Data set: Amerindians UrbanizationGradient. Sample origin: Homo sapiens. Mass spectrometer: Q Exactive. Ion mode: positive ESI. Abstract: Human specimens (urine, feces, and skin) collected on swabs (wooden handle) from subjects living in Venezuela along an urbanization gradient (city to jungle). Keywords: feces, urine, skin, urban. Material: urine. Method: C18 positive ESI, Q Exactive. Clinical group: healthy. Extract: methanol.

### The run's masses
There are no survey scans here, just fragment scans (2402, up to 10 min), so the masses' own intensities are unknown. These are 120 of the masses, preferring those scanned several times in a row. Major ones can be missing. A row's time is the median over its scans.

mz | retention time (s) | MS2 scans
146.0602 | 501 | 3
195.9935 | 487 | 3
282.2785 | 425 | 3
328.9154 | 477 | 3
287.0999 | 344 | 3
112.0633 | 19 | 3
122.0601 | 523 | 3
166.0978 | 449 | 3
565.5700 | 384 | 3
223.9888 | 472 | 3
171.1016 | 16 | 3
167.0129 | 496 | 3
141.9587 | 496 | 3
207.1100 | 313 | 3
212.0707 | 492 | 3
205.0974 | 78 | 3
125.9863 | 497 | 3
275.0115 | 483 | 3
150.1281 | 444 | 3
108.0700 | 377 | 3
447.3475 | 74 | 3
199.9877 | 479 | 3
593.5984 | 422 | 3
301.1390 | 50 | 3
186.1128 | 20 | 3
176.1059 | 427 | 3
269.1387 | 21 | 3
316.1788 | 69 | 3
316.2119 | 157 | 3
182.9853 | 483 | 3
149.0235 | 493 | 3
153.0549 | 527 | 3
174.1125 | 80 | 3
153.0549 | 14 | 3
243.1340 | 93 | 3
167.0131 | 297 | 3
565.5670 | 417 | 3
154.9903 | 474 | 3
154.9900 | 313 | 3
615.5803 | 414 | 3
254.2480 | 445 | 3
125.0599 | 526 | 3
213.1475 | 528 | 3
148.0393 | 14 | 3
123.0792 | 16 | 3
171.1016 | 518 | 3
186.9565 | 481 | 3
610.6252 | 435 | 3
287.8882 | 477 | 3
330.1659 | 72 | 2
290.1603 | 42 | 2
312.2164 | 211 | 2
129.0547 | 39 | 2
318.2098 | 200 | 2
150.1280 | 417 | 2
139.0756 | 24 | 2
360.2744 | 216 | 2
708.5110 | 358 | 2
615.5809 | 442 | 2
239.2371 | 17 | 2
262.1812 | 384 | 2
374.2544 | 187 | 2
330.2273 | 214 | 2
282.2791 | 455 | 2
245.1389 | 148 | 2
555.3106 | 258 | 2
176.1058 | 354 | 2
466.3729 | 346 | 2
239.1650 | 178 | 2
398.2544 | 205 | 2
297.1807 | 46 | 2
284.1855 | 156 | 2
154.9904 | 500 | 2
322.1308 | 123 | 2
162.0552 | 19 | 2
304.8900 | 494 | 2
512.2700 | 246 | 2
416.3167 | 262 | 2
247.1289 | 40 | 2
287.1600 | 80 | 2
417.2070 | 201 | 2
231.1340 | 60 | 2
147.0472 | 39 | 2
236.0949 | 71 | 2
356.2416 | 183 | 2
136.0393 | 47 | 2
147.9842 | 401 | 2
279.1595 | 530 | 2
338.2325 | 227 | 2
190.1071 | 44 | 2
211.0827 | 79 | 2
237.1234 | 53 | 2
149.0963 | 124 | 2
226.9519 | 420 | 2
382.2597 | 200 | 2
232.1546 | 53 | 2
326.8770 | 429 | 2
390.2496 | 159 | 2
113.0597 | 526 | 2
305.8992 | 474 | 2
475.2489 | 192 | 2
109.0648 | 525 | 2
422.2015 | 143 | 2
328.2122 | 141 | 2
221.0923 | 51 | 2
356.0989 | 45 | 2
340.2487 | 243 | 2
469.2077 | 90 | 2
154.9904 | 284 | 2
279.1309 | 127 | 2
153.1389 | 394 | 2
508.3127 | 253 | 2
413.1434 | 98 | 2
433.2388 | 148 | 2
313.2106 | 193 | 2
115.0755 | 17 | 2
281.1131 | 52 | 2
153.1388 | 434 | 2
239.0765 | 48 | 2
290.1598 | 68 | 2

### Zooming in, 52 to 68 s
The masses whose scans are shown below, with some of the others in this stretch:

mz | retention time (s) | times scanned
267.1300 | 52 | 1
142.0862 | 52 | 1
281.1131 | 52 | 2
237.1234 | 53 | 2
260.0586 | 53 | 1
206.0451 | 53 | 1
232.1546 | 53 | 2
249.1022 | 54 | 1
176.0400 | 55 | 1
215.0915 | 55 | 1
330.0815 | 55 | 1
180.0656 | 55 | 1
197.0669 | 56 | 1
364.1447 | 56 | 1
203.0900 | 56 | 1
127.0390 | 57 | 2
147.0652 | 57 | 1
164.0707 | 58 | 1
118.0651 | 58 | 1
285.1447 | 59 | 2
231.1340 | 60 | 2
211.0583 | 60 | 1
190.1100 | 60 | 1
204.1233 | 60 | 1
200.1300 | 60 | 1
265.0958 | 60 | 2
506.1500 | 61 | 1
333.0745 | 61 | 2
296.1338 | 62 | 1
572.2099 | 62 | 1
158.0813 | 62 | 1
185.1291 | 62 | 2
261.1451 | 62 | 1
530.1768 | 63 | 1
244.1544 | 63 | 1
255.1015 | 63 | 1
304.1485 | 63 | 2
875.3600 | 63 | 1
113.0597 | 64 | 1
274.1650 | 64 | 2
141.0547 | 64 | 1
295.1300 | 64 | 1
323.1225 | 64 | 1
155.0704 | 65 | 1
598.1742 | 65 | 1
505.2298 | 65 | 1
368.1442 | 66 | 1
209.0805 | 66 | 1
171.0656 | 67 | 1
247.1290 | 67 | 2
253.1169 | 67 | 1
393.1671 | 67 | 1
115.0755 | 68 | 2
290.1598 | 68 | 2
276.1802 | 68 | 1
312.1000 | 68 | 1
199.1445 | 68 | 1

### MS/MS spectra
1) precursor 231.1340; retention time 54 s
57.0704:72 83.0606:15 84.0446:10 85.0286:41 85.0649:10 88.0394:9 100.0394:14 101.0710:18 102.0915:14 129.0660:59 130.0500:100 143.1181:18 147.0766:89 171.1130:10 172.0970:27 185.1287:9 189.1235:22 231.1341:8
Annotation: Fragments: 147.0766 C5H11N2O3+, 130.0500 C5H8NO3+, 129.0660 C5H9N2O2+, 57.0704 C4H9+. [M+H]+ of C10H18N2O4; a weak lead is valerylglutamine, CCCCC(=O)NC(CCC(N)=O)C(=O)O or something close to it. Estimated probability 0.55. Likely class: Carboxylic acids and derivatives.

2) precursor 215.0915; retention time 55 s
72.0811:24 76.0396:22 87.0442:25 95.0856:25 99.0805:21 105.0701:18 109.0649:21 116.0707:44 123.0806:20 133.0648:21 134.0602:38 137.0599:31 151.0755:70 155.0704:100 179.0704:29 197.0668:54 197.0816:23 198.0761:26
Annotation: Losses from the precursor: H2O to 197.0816, 2 H2O to 179.0704, C2H4O2 to 155.0704, CH2O2 + H2O to 151.0755. Low-mass fragments fit 155.0704 C8H11O3+, 95.0856 C7H11+, 87.0442 C4H7O2+, 76.0396 C2H6NO2+, 72.0811 C4H10N+.

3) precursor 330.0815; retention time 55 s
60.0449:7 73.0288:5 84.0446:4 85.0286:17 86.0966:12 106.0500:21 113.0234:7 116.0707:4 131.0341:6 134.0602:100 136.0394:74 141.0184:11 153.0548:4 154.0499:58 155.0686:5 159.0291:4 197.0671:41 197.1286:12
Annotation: Assigned product ions: 136.0394 C7H6NO2+, 134.0602 C8H8NO+. Ion formula probably C13H16NO9+. Estimated probability 0.74.

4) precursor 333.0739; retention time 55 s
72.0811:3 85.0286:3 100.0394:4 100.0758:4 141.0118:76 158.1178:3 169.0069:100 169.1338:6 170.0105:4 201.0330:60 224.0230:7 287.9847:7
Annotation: Fragment formulas: 201.0330 C7H9N2O3S+, 169.0069 C6H5N2O2S+, 141.0118 C5H5N2OS+. Likely COC(=O)Cc1cn(C2OC(CO)C(O)C2O)c(=S)[nH]c1=O (C12H16N2O7S, [M+H]+). Estimated probability 0.73. Likely class: Pyrimidine nucleosides.
Structure candidates, most likely first: COC(=O)Cc1cn(C2OC(CO)C(O)C2O)c(=S)[nH]c1=O as [M+H]+ (73%) | COC(=O)CSc1[nH]c(=O)cc[n+]1C1OC(CO)C(O)C1O as [M+H]+ (4%) | something else (23%)

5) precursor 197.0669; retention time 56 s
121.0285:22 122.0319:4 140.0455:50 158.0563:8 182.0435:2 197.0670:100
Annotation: Assigned product ions: 158.0563 C5H8N3O3+, 140.0455 C5H6N3O2+. The ion is C7H9N4O3+. Estimated probability 0.99. Likely class: Imidazopyrimidines.

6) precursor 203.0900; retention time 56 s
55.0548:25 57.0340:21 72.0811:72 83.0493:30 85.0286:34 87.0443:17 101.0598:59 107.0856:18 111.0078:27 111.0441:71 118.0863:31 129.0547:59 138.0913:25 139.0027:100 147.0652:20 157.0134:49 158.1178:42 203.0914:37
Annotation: Low-mass fragments fit 101.0598 C5H9O2+, 85.0286 C4H5O2+, 83.0493 C5H7O+, 72.0811 C4H10N+, 55.0548 C4H7+.

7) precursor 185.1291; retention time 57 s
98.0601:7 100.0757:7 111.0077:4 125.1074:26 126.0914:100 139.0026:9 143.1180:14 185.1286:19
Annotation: Fragments: 143.1180 C7H15N2O+, 126.0914 C7H12NO+, 125.1074 C7H13N2+, 100.0757 C5H10NO+. Ion C9H17N2O2+, likely [M+H]+ of C9H16N2O2; structure open. Estimated probability 0.79.
Structure candidates for C9H16N2O2 [M+H]+, most likely first: N-[3-(2-oxopyrrolidin-1-yl)propyl]acetamide, CC(=O)NCCCN1CCCC1=O (35%) | something else (65%)

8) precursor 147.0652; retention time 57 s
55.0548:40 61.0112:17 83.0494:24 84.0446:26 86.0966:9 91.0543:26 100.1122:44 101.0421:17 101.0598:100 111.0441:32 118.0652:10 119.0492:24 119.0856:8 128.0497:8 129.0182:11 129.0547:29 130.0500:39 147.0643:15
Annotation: Assigned product ions: 101.0598 C5H9O2+, 55.0548 C4H7+. The ion is C6H11O4+. Estimated probability 1.00.
Structure candidates for C6H10O4 [M+H]+, most likely first: 2-Methylglutaric acid, CC(CCC(=O)O)C(=O)O (10%) | adipic acid, O=C(O)CCCCC(=O)O (10%) | something else (80%)

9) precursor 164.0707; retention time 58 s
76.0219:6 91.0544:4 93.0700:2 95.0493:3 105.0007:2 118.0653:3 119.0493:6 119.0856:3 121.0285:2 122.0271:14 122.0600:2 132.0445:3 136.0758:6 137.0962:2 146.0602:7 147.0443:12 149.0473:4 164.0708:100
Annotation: Assigned ions: 147.0443 C9H7O2+, 146.0602 C9H8NO+, 136.0758 C8H10NO+. The ion is C9H10NO2+. Estimated probability 0.98.

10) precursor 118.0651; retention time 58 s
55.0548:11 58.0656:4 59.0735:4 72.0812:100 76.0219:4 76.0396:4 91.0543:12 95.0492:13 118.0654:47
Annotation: Ion formula probably C8H8N+.

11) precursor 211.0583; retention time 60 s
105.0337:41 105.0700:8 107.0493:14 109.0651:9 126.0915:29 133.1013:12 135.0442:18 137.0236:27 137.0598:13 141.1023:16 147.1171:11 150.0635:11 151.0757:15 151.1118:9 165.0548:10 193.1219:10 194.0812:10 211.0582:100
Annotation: Ion formula probably C8H12NaO5+. A better scan would help confirm this.

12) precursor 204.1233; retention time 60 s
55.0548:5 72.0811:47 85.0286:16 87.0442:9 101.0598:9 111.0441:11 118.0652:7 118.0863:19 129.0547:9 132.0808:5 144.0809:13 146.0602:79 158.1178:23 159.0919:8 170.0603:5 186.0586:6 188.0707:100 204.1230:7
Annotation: Fragment formulas: 158.1178 C8H16NO2+, 118.0863 C5H12NO2+, 111.0441 C6H7O2+, 101.0598 C5H9O2+, 85.0286 C4H5O2+, 72.0811 C4H10N+. The ion is C9H18NO4+. Some main peaks are unassigned, so the spectrum may be mixed.

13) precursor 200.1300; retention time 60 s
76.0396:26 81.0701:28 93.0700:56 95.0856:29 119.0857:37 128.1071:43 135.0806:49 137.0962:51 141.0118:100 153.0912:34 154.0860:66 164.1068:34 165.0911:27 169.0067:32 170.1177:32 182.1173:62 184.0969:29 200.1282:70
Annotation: Low-mass fragments fit 128.1071 C7H14NO+, 95.0856 C7H11+, 93.0700 C7H9+, 81.0701 C6H9+, 76.0396 C2H6NO2+.

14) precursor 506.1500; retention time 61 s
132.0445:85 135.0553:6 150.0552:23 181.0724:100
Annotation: Assigned ions: 181.0724 C7H9N4O2+, 132.0445 C8H6NO+. Ion formula probably C21H24N5O10+. Estimated probability 0.61.
Structure candidates for C21H23N5O10 [M+H]+, most likely first: Cn1c(=O)c2c(ncn2CNc2ccccc2C(=O)OC2OC(C(=O)O)C(O)C(O)C2O)n(C)c1=O (in silico) (16%) | something else (84%)

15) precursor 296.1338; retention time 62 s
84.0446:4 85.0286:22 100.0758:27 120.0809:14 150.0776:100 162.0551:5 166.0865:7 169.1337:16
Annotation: Ion C12H18N5O4+, likely [M+H]+ of C12H17N5O4; structure open. Estimated probability 0.86. Likely class: Purine nucleosides.
Structure candidates, most likely first: N(6),2'-O-dimethyladenosine, CNc1ncnc2c1ncn2C1OC(CO)C(O)C1OC as [M+H]+ (13%) | CNc1ncnc2c1ncn2C1OC(CO)C(OC)C1O as [M+H]+ (7%) | COC1C(O)C(CO)OC1[n+]1cn(C)c2c(N)ncnc21 as [M]+ (3%) | something else (77%)

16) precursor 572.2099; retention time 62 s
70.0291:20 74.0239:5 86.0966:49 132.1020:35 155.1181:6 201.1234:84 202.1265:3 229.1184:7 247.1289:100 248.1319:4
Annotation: Candidate ion formulas, none certain: C25H38N3O8S2+ 0.11. Low-mass fragments fit 155.1181 C8H15N2O+, 86.0966 C5H12N+, 74.0239 C2H4NO2+, 70.0291 C3H4NO+. Possible markers: 86.0966 (leucine or isoleucine immonium).

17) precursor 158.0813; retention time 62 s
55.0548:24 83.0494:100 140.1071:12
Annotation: The ion is C7H12NO3+. A better scan would help confirm this. Estimated probability 0.98.

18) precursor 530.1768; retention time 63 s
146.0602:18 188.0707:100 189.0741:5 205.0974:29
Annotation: Candidate ion formulas, none certain: C25H28N3O10+ 0.09.

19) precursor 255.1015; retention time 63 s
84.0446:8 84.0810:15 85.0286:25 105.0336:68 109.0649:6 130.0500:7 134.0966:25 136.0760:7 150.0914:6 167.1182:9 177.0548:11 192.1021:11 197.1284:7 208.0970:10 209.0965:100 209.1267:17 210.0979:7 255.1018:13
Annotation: Losses from the precursor: CH2O2 to 209.0965, C6H6 to 177.0548. Low-mass fragments fit 167.1182 C9H15N2O+, 134.0966 C9H12N+, 85.0286 C4H5O2+, 84.0810 C5H10N+, 84.0446 C4H6NO+. Possible markers: 84.0810 (lysine or pipecolate immonium).

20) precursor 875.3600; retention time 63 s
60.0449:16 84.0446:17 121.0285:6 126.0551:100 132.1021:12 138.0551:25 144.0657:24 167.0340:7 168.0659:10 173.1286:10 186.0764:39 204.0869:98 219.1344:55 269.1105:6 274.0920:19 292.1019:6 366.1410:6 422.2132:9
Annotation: Peaks explained: 219.1344 C9H19N2O4+, 204.0869 C8H14NO5+, 186.0764 C8H12NO4+, 126.0551 C6H8NO2+. Ion formula probably C34H59N4O22+. Estimated probability 0.68.

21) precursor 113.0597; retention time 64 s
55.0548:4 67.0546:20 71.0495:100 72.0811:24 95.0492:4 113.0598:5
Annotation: Peaks explained: 95.0492 C6H7O+, 71.0495 C4H7O+, 67.0546 C5H7+. Ion C6H9O2+, likely [M+H]+ of C6H8O2; structure open. Estimated probability 0.76.

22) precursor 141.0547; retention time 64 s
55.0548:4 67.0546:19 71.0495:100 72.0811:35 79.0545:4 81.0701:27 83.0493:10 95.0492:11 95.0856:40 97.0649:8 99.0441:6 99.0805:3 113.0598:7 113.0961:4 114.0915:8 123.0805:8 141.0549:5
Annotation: Ion C7H9O3+, likely [M+H]+ of C7H8O3; structure open. Estimated probability 0.75.

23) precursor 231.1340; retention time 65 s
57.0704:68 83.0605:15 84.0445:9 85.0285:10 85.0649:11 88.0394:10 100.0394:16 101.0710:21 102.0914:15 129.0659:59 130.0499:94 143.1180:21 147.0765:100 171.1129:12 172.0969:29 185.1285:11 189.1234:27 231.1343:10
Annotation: Fragment formulas: 189.1234 C8H17N2O3+, 172.0969 C8H14NO3+, 147.0765 C5H11N2O3+, 130.0499 C5H8NO3+, 129.0659 C5H9N2O2+, 57.0704 C4H9+. [M+H]+ of C10H18N2O4; a weak lead is valerylglutamine, CCCCC(=O)NC(CCC(N)=O)C(=O)O or something close to it. Estimated probability 0.55. Likely class: Carboxylic acids and derivatives.

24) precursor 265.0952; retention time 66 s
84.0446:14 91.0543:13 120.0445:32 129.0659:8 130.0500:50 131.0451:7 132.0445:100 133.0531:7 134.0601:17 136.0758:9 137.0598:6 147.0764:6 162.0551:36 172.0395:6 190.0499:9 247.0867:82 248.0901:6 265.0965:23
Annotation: Ion formula probably C14H14N2NaO2+. Another ion of the same compound would help confirm this. Estimated probability 0.62.

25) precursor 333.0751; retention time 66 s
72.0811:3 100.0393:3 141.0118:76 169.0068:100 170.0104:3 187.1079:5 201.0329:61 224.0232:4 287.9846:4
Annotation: Fragment formulas: 169.0068 C6H5N2O2S+, 141.0118 C5H5N2OS+. Likely COC(=O)Cc1cn(C2OC(CO)C(O)C2O)c(=S)[nH]c1=O (C12H16N2O7S, [M+H]+). Estimated probability 0.74. Likely class: Pyrimidine nucleosides.
Structure candidates, most likely first: COC(=O)Cc1cn(C2OC(CO)C(O)C2O)c(=S)[nH]c1=O as [M+H]+ (74%) | COC(=O)CSc1[nH]c(=O)cc[n+]1C1OC(CO)C(O)C1O as [M+H]+ (4%) | something else (22%)

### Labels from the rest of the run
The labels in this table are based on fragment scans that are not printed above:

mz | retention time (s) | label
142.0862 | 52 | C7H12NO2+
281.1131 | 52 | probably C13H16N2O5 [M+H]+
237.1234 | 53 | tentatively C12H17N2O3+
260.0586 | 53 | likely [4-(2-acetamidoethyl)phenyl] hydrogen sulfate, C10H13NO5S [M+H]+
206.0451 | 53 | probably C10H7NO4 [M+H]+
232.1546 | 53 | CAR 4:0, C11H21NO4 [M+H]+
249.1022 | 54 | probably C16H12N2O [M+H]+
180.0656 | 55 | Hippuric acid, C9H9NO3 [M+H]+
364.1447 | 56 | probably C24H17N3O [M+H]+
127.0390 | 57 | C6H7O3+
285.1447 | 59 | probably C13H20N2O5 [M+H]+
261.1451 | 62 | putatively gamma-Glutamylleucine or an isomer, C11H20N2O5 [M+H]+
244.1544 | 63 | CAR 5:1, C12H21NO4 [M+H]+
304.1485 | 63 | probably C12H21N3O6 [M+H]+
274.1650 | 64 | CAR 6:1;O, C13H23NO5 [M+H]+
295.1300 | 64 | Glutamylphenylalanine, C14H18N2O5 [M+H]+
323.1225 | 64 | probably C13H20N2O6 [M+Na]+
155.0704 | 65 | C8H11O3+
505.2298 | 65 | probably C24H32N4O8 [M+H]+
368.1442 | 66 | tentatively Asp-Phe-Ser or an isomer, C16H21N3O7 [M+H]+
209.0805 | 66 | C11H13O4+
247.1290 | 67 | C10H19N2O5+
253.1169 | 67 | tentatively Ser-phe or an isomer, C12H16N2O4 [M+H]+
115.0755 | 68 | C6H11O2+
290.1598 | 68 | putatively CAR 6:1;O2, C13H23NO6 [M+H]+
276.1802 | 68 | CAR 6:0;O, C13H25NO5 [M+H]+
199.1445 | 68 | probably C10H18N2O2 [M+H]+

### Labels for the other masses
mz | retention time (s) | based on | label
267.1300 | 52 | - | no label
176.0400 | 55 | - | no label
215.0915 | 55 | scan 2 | no label
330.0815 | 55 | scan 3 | tentatively C13H16NO9+
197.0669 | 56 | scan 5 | C7H9N4O3+
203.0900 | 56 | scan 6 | no label
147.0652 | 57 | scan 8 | C6H11O4+
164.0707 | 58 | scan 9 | C9H10NO2+
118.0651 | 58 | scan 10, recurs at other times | tentatively C8H8N+ (perhaps background, or a peak's tail)
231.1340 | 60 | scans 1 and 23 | tentatively valerylglutamine or an isomer, C10H18N2O4 [M+H]+
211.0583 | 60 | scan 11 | tentatively C8H12NaO5+
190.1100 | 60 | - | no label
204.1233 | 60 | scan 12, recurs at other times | probably C9H18NO4+ (the spectrum may be mixed) (perhaps background, or a peak's tail)
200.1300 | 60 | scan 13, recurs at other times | no label (perhaps background, or a peak's tail)
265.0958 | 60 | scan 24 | tentatively C14H14N2NaO2+
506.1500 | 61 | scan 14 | tentatively C21H24N5O10+
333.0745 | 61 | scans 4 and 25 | likely COC(=O)Cc1cn(C2OC(CO)C(O)C2O)c(=S)[nH]c1=O, C12H16N2O7S [M+H]+
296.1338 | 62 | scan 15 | probably C12H17N5O4 [M+H]+
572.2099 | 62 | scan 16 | no label
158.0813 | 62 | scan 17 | probably C7H12NO3+
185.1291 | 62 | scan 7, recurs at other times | probably C9H16N2O2 [M+H]+ (perhaps background, or a peak's tail)
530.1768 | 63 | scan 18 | no label
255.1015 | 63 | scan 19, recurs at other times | no label (perhaps background, or a peak's tail)
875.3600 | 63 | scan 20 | tentatively C34H59N4O22+
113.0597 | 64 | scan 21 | probably C6H8O2 [M+H]+
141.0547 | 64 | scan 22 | probably C7H8O3 [M+H]+
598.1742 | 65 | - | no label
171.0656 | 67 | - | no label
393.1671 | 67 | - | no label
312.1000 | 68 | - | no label